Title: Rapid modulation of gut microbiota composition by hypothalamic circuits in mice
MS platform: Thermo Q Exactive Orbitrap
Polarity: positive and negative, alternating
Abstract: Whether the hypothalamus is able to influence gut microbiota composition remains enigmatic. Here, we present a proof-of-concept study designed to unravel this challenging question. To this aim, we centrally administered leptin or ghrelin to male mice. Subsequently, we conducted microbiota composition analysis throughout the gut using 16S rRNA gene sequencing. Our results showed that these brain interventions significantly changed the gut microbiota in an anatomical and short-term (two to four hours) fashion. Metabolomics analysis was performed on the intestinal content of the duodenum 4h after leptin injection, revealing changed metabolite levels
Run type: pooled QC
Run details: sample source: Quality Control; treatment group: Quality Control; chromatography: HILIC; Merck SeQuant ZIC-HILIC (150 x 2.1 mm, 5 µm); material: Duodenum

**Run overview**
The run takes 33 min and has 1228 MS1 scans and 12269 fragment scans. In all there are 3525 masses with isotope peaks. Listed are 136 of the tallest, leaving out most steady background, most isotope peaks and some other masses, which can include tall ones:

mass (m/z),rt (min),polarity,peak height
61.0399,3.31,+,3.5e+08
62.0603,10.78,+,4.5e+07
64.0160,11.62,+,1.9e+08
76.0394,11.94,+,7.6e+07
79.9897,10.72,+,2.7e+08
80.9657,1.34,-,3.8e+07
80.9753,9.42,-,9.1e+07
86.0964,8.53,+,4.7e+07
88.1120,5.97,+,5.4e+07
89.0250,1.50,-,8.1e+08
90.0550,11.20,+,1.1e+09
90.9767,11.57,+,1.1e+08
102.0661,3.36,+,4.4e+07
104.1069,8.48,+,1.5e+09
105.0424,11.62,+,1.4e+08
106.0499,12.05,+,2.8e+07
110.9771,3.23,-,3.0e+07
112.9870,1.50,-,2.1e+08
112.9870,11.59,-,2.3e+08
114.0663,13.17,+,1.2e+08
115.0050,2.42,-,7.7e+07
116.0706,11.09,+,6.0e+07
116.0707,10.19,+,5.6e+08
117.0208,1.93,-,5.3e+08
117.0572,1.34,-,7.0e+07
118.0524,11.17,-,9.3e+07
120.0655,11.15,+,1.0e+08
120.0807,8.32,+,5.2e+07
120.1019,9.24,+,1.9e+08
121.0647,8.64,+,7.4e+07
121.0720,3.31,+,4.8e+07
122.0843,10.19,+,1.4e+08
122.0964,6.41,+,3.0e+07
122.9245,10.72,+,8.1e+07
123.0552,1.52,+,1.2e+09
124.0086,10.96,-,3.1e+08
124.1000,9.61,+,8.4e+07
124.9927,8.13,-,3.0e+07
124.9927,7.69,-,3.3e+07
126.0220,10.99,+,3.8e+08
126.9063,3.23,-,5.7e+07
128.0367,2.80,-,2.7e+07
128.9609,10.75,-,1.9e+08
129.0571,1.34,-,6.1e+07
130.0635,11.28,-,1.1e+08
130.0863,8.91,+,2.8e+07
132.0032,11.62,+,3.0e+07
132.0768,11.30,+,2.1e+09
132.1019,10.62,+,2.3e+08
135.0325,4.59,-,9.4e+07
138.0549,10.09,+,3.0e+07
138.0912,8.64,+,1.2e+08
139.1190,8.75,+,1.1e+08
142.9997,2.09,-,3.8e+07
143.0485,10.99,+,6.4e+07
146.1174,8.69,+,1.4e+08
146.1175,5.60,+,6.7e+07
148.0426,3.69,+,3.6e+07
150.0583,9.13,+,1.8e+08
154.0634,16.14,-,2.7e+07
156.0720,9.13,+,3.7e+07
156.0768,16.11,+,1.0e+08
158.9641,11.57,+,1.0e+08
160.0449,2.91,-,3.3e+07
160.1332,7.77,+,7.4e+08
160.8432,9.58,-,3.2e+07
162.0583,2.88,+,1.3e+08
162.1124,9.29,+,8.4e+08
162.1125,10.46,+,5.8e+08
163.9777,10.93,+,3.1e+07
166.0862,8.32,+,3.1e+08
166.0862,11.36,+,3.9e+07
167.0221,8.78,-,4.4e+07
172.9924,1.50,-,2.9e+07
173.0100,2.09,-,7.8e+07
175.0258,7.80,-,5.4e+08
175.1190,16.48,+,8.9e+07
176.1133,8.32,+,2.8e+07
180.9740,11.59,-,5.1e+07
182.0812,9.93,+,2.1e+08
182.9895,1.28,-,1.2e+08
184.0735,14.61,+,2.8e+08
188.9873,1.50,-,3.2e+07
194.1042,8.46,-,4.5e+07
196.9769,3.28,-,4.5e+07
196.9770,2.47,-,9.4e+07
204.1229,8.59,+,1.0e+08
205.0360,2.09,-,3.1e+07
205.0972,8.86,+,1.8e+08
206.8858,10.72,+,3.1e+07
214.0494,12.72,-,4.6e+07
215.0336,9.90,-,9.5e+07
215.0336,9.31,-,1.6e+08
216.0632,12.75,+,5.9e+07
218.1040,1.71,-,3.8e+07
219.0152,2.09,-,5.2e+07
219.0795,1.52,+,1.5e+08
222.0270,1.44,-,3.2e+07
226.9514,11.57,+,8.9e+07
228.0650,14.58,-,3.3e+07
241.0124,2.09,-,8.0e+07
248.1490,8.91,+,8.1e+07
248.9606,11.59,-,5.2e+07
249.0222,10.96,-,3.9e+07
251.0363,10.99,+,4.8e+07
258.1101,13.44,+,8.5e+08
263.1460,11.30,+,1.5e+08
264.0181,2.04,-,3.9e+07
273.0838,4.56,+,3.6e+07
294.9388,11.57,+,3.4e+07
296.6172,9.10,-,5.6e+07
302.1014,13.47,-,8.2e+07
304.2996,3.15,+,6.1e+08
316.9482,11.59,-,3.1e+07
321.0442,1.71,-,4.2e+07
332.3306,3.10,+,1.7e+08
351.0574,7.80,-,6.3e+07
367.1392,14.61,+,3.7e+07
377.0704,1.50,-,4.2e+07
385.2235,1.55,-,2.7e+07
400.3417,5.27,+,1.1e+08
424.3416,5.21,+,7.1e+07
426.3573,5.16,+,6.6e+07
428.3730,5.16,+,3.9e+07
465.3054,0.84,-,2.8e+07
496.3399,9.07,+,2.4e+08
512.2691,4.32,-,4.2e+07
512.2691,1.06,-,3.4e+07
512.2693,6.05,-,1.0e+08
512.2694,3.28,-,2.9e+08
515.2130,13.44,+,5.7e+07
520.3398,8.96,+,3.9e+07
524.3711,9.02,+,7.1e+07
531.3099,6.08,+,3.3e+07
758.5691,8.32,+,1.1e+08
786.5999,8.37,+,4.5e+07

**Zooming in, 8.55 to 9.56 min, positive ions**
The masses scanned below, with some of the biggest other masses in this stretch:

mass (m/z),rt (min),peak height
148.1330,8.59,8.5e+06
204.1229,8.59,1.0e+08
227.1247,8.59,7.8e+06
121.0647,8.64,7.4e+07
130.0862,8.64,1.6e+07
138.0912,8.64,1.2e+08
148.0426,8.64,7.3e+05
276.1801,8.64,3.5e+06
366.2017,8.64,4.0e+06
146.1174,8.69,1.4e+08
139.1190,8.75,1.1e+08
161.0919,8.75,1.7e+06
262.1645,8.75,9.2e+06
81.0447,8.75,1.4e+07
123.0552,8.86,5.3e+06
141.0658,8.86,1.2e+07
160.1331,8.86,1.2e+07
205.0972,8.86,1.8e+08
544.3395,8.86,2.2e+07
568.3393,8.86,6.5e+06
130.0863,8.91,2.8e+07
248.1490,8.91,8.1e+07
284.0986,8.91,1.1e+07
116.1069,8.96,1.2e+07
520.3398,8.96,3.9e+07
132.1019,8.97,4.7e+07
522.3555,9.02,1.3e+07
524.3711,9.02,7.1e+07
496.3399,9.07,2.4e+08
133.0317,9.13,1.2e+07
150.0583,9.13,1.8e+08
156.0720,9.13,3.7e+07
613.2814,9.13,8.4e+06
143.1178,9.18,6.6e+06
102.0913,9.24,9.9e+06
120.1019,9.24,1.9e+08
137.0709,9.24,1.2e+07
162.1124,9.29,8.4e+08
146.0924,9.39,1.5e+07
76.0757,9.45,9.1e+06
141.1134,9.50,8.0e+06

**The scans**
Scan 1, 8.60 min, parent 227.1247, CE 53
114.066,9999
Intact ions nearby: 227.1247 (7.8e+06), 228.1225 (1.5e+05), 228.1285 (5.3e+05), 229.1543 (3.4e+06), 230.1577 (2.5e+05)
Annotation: Composition C8H15N6O2+; not identified further.
Peaks:
  114.066 C4H8N3O+ (loss of C4H7N3O)

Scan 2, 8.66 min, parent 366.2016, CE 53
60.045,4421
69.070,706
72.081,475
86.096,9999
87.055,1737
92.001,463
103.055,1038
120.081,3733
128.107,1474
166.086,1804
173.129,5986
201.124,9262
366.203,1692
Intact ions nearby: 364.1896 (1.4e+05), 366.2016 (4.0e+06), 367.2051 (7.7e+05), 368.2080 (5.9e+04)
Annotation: [M+H]+ of C18H27N3O5; a weak lead is Ser-Leu-Phe, CC(C)CC(NC(=O)C(N)CO)C(=O)NC(Cc1ccccc1)C(=O)O or something close to it. Likely class: Polypeptides.
Peaks:
  60.045 C2H6NO+
  69.070 C5H9+
  72.081 C4H10N+
  86.096 C5H12N+
  87.055 C3H7N2O+
  103.055 C8H7+
  120.081 C8H10N+
  128.107 C7H14NO+
  166.086 C9H12NO2+
  173.129 C8H17N2O2+ (loss of C10H11NO3)
  201.124 C9H17N2O3+ (loss of C9H11NO2)
  366.203 C18H28N3O5+ (precursor)
Chance of each structure for C18H27N3O5 [M+H]+:
  Ser-Leu-Phe, CC(C)CC(NC(=O)C(N)CO)C(=O)NC(Cc1ccccc1)C(=O)O: 26%
  Ser-Ile-Phe, CCC(C)C(NC(=O)C(N)CO)C(=O)NC(Cc1ccccc1)C(=O)O: 7%
  not listed: 67%

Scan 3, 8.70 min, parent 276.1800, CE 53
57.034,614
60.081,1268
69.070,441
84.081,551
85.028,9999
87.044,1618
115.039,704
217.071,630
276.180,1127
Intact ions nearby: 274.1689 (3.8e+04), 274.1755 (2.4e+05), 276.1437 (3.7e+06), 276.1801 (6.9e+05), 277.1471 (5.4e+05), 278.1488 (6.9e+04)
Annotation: Probably CAR 6:0;O, C13H25NO5, as [M+H]+. The spectrum may be mixed.
Peaks:
  57.034 C3H5O+
  60.081 C3H10N+
  69.070 C5H9+
  84.081 C5H10N+ (loss of C8H16O5)
  85.028 C4H5O2+ (loss of C9H21NO3)
  87.044 C4H7O2+ (loss of C9H19NO3)
  115.039 C5H7O3+ (loss of C8H19NO2)
  276.180 C13H26NO5+ (precursor)

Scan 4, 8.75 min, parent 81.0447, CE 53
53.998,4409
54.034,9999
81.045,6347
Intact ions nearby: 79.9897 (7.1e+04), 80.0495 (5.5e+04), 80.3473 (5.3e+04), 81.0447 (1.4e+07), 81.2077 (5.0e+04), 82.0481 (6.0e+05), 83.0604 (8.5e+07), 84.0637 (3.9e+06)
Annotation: Ion C4H5N2+, likely [M+H]+ of C4H4N2; structure open.
Peaks:
  54.034 C3H4N+ (loss of HCN)
  81.045 C4H5N2+ (precursor)
Chance of each structure for C4H4N2 [M+H]+:
  Pyrimidine, c1cncnc1: 29%
  Pyridazine, c1ccnnc1: 7%
  Pyrazine, c1cnccn1: 7%
  not listed: 57%

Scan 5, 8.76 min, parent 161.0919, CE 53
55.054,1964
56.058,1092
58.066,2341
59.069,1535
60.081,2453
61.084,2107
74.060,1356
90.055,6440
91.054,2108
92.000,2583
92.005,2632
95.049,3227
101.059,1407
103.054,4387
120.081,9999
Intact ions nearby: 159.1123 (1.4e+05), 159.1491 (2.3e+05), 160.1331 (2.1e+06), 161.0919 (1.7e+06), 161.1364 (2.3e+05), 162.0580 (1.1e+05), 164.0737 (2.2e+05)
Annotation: Composition C6H13N2O3+; not identified further.

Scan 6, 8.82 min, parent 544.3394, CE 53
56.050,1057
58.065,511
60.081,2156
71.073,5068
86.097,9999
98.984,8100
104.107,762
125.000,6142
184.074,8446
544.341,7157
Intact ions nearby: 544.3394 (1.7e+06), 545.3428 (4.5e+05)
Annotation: Fragments are those of a lysophosphatidylcholine. Mass fits LPC 20:4, C28H50NO7P, as [M+H]+.
Peaks:
  56.050 C3H6N+
  58.065 C3H8N+
  60.081 C3H10N+
  86.097 C5H12N+
  98.984 H4O4P+
  104.107 C5H14NO+
  125.000 C2H6O4P+
  184.074 C5H15NO4P+
  544.341 C28H51NO7P+ (precursor)

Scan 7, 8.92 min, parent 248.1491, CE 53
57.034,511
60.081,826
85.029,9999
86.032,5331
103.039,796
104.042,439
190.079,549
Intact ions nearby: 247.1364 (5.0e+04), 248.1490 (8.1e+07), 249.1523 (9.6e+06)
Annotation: CAR 4:0;O, C11H21NO5, [M+H]+; acylcarnitine by its class-specific fragments.
Peaks:
  57.034 C3H5O+ (loss of C8H17NO4)
  60.081 C3H10N+ (loss of C8H12O5)
  85.029 C4H5O2+ (loss of C7H17NO3)
  103.039 C4H7O3+ (loss of C7H15NO2)

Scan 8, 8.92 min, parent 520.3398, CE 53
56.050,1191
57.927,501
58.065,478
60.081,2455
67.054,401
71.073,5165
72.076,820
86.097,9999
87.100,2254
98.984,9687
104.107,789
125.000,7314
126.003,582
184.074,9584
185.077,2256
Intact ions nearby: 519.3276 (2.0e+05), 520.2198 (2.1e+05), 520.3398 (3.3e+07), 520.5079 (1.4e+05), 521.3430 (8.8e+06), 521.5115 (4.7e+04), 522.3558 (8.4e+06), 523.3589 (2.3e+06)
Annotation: Fragments are those of a lysophosphatidylcholine. Mass fits LPC 18:2, C26H50NO7P, as [M+H]+.
Peaks:
  56.050 C3H6N+
  58.065 C3H8N+
  60.081 C3H10N+
  67.054 C5H7+
  86.097 C5H12N+
  98.984 H4O4P+
  104.107 C5H14NO+
  125.000 C2H6O4P+
  184.074 C5H15NO4P+

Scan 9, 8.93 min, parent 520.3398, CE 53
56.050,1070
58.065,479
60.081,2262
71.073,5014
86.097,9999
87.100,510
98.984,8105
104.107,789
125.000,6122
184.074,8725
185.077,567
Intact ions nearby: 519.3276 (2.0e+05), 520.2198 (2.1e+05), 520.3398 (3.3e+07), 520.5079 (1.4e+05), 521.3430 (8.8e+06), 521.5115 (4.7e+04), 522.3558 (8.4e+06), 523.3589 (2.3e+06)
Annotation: Lipid: LPC 18:2 (C26H50NO7P, [M+H]+).
Peaks:
  56.050 C3H6N+
  58.065 C3H8N+
  60.081 C3H10N+
  86.097 C5H12N+
  98.984 H4O4P+
  104.107 C5H14NO+
  125.000 C2H6O4P+
  184.074 C5H15NO4P+

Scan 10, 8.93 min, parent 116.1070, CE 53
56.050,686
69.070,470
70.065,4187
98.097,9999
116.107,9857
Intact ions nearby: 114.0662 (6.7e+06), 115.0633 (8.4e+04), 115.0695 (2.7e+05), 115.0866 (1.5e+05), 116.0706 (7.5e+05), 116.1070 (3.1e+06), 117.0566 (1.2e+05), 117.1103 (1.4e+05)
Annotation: Composition C6H14NO+; not identified further.
Peaks:
  56.050 C3H6N+ (loss of C3H8O)
  69.070 C5H9+ (loss of CH5NO)
  70.065 C4H8N+ (loss of C2H6O)
  98.097 C6H12N+ (loss of H2O)
  116.107 C6H14NO+ (precursor)

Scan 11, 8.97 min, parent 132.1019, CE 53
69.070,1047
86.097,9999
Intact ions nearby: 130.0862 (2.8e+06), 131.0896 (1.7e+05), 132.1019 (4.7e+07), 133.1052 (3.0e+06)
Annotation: Composition C6H14NO2+; not identified further. Likely class: Carboxylic acids and derivatives. Possibly formed in the source.
Peaks:
  69.070 C5H9+ (loss of CH5NO2)
  86.097 C5H12N+ (loss of CH2O2)

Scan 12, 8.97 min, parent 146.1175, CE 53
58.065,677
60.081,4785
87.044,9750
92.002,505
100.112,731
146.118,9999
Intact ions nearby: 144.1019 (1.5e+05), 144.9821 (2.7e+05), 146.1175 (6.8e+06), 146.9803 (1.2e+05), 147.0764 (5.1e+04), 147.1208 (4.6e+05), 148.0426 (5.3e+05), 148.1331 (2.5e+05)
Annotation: Composition C7H16NO2+; not identified further.
Peaks:
  58.065 C3H8N+ (loss of C4H8O2)
  60.081 C3H10N+ (loss of C4H6O2)
  87.044 C4H7O2+ (loss of C3H9N)
  100.112 C6H14N+ (loss of CH2O2)
  146.118 C7H16NO2+ (precursor)

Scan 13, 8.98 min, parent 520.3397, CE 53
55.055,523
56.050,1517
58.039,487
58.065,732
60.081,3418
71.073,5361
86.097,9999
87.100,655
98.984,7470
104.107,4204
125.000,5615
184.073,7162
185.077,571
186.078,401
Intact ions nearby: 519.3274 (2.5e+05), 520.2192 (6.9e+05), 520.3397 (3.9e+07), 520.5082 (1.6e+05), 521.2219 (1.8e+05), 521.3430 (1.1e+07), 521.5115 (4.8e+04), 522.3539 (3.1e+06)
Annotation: lysophosphatidylcholine; LPC 18:2; C26H50NO7P; [M+H]+.
Peaks:
  55.055 C4H7+
  56.050 C3H6N+
  58.065 C3H8N+
  60.081 C3H10N+
  86.097 C5H12N+
  98.984 H4O4P+
  104.107 C5H14NO+
  125.000 C2H6O4P+
  184.073 C5H15NO4P+

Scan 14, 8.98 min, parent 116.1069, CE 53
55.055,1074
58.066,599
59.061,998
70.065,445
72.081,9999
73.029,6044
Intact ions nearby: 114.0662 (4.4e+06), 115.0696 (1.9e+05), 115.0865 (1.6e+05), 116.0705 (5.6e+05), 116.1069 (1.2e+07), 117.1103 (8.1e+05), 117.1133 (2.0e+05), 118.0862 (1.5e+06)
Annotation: Composition C6H14NO+; not identified further.
Peaks:
  55.055 C4H7+ (loss of C2H7NO)
  58.066 C3H8N+ (loss of C3H6O)
  70.065 C4H8N+ (loss of C2H6O)
  72.081 C4H10N+ (loss of C2H4O)

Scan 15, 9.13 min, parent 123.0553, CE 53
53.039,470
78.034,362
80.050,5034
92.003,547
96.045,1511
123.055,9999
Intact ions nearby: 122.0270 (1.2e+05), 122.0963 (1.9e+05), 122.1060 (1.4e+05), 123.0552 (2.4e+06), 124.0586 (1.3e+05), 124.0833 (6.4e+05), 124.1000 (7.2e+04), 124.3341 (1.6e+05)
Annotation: Neutral formula C6H6N2O ([M+H]+); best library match Nicotinamide, SMILES NC(=O)c1cccnc1.
Peaks:
  53.039 C4H5+ (loss of C2H2N2O)
  78.034 C5H4N+ (loss of CH3NO)
  80.050 C5H6N+ (loss of HNCO)
  96.045 C5H6NO+ (loss of HCN)
  123.055 C6H7N2O+ (precursor)

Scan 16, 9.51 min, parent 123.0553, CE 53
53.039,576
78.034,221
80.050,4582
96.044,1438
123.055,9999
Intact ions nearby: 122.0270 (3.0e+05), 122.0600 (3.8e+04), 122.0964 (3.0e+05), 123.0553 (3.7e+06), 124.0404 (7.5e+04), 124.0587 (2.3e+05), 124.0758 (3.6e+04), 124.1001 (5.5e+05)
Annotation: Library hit: Nicotinamide; C6H6N2O; [M+H]+; NC(=O)c1cccnc1.
Peaks:
  53.039 C4H5+ (loss of C2H2N2O)
  78.034 C5H4N+ (loss of CH3NO)
  80.050 C5H6N+ (loss of HNCO)
  96.044 C5H6NO+ (loss of HCN)
  123.055 C6H7N2O+ (precursor)

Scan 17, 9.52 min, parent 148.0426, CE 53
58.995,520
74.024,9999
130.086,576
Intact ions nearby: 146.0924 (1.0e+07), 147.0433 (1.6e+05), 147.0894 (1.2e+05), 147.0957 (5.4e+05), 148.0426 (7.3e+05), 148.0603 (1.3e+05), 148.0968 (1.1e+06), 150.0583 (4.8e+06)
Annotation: Composition C5H10NO2S+; not identified further. Likely class: Carboxylic acids and derivatives.
Peaks:
  58.995 C2H3S+ (loss of C3H7NO2)
  74.024 C2H4NO2+ (loss of C3H6S)
Chance of each structure for C5H9NO2S [M+H]+:
  S-Vinylcysteine, C=CSCC(N)C(=O)O: 24%
  2-amino-4-sulfanylidenepentanoic acid, CC(=S)CC(N)C(=O)O: 7%
  2-amino-3-[(2R)-thiiran-2-yl]propanoic acid, NC(CC1CS1)C(=O)O: 5%
  2-amino-2-prop-2-enylsulfanylacetic acid, C=CCSC(N)C(=O)O: 5%
  not listed: 59%

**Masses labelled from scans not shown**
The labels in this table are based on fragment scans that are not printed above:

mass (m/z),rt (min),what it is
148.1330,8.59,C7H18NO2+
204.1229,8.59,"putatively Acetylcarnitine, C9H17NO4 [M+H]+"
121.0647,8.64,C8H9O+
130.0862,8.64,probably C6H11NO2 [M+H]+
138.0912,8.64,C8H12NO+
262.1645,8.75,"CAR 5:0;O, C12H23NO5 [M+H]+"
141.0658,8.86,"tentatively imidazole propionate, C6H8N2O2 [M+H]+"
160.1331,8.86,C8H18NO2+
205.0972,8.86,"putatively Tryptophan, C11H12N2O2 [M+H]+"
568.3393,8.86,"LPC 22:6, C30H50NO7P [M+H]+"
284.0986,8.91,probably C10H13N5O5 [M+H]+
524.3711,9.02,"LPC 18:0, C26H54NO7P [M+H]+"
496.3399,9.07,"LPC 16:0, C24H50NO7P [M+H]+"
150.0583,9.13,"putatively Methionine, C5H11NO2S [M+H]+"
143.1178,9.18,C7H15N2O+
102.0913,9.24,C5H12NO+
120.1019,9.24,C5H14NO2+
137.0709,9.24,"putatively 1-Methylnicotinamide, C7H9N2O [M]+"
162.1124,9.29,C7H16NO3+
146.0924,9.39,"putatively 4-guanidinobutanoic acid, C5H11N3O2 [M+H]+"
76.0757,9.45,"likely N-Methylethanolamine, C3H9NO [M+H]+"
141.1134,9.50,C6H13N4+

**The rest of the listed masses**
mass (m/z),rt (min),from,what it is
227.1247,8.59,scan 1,C8H15N6O2+
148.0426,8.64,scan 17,C5H10NO2S+
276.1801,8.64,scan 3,"likely CAR 6:0;O, C13H25NO5 [M+H]+ (the spectrum may be mixed)"
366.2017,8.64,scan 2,"tentatively Ser-Leu-Phe or an isomer, C18H27N3O5 [M+H]+"
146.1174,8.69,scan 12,C7H16NO2+
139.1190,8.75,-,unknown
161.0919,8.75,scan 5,probably C6H13N2O3+
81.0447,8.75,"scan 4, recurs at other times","probably C4H4N2 [M+H]+ (perhaps background, or a peak's tail)"
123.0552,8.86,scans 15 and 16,"putatively Nicotinamide, C6H6N2O [M+H]+"
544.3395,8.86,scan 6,"LPC 20:4, C28H50NO7P [M+H]+"
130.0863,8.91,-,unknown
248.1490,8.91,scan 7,"CAR 4:0;O, C11H21NO5 [M+H]+"
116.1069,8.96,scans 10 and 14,C6H14NO+
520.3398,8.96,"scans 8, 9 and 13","LPC 18:2, C26H50NO7P [M+H]+"
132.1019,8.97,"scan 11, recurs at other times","C6H14NO2+ (perhaps background, or a peak's tail)"
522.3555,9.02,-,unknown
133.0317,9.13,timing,probably [M+H-NH3]+ of the molecule that gives 150.0583 (putatively Methionine)
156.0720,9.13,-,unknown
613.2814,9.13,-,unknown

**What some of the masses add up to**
- At 9.13 min, 2 masses probably come from one molecule, putatively Methionine (C5H11NO2S): 150.0583 [M+H]+ and 133.0317 [M+H-NH3]+.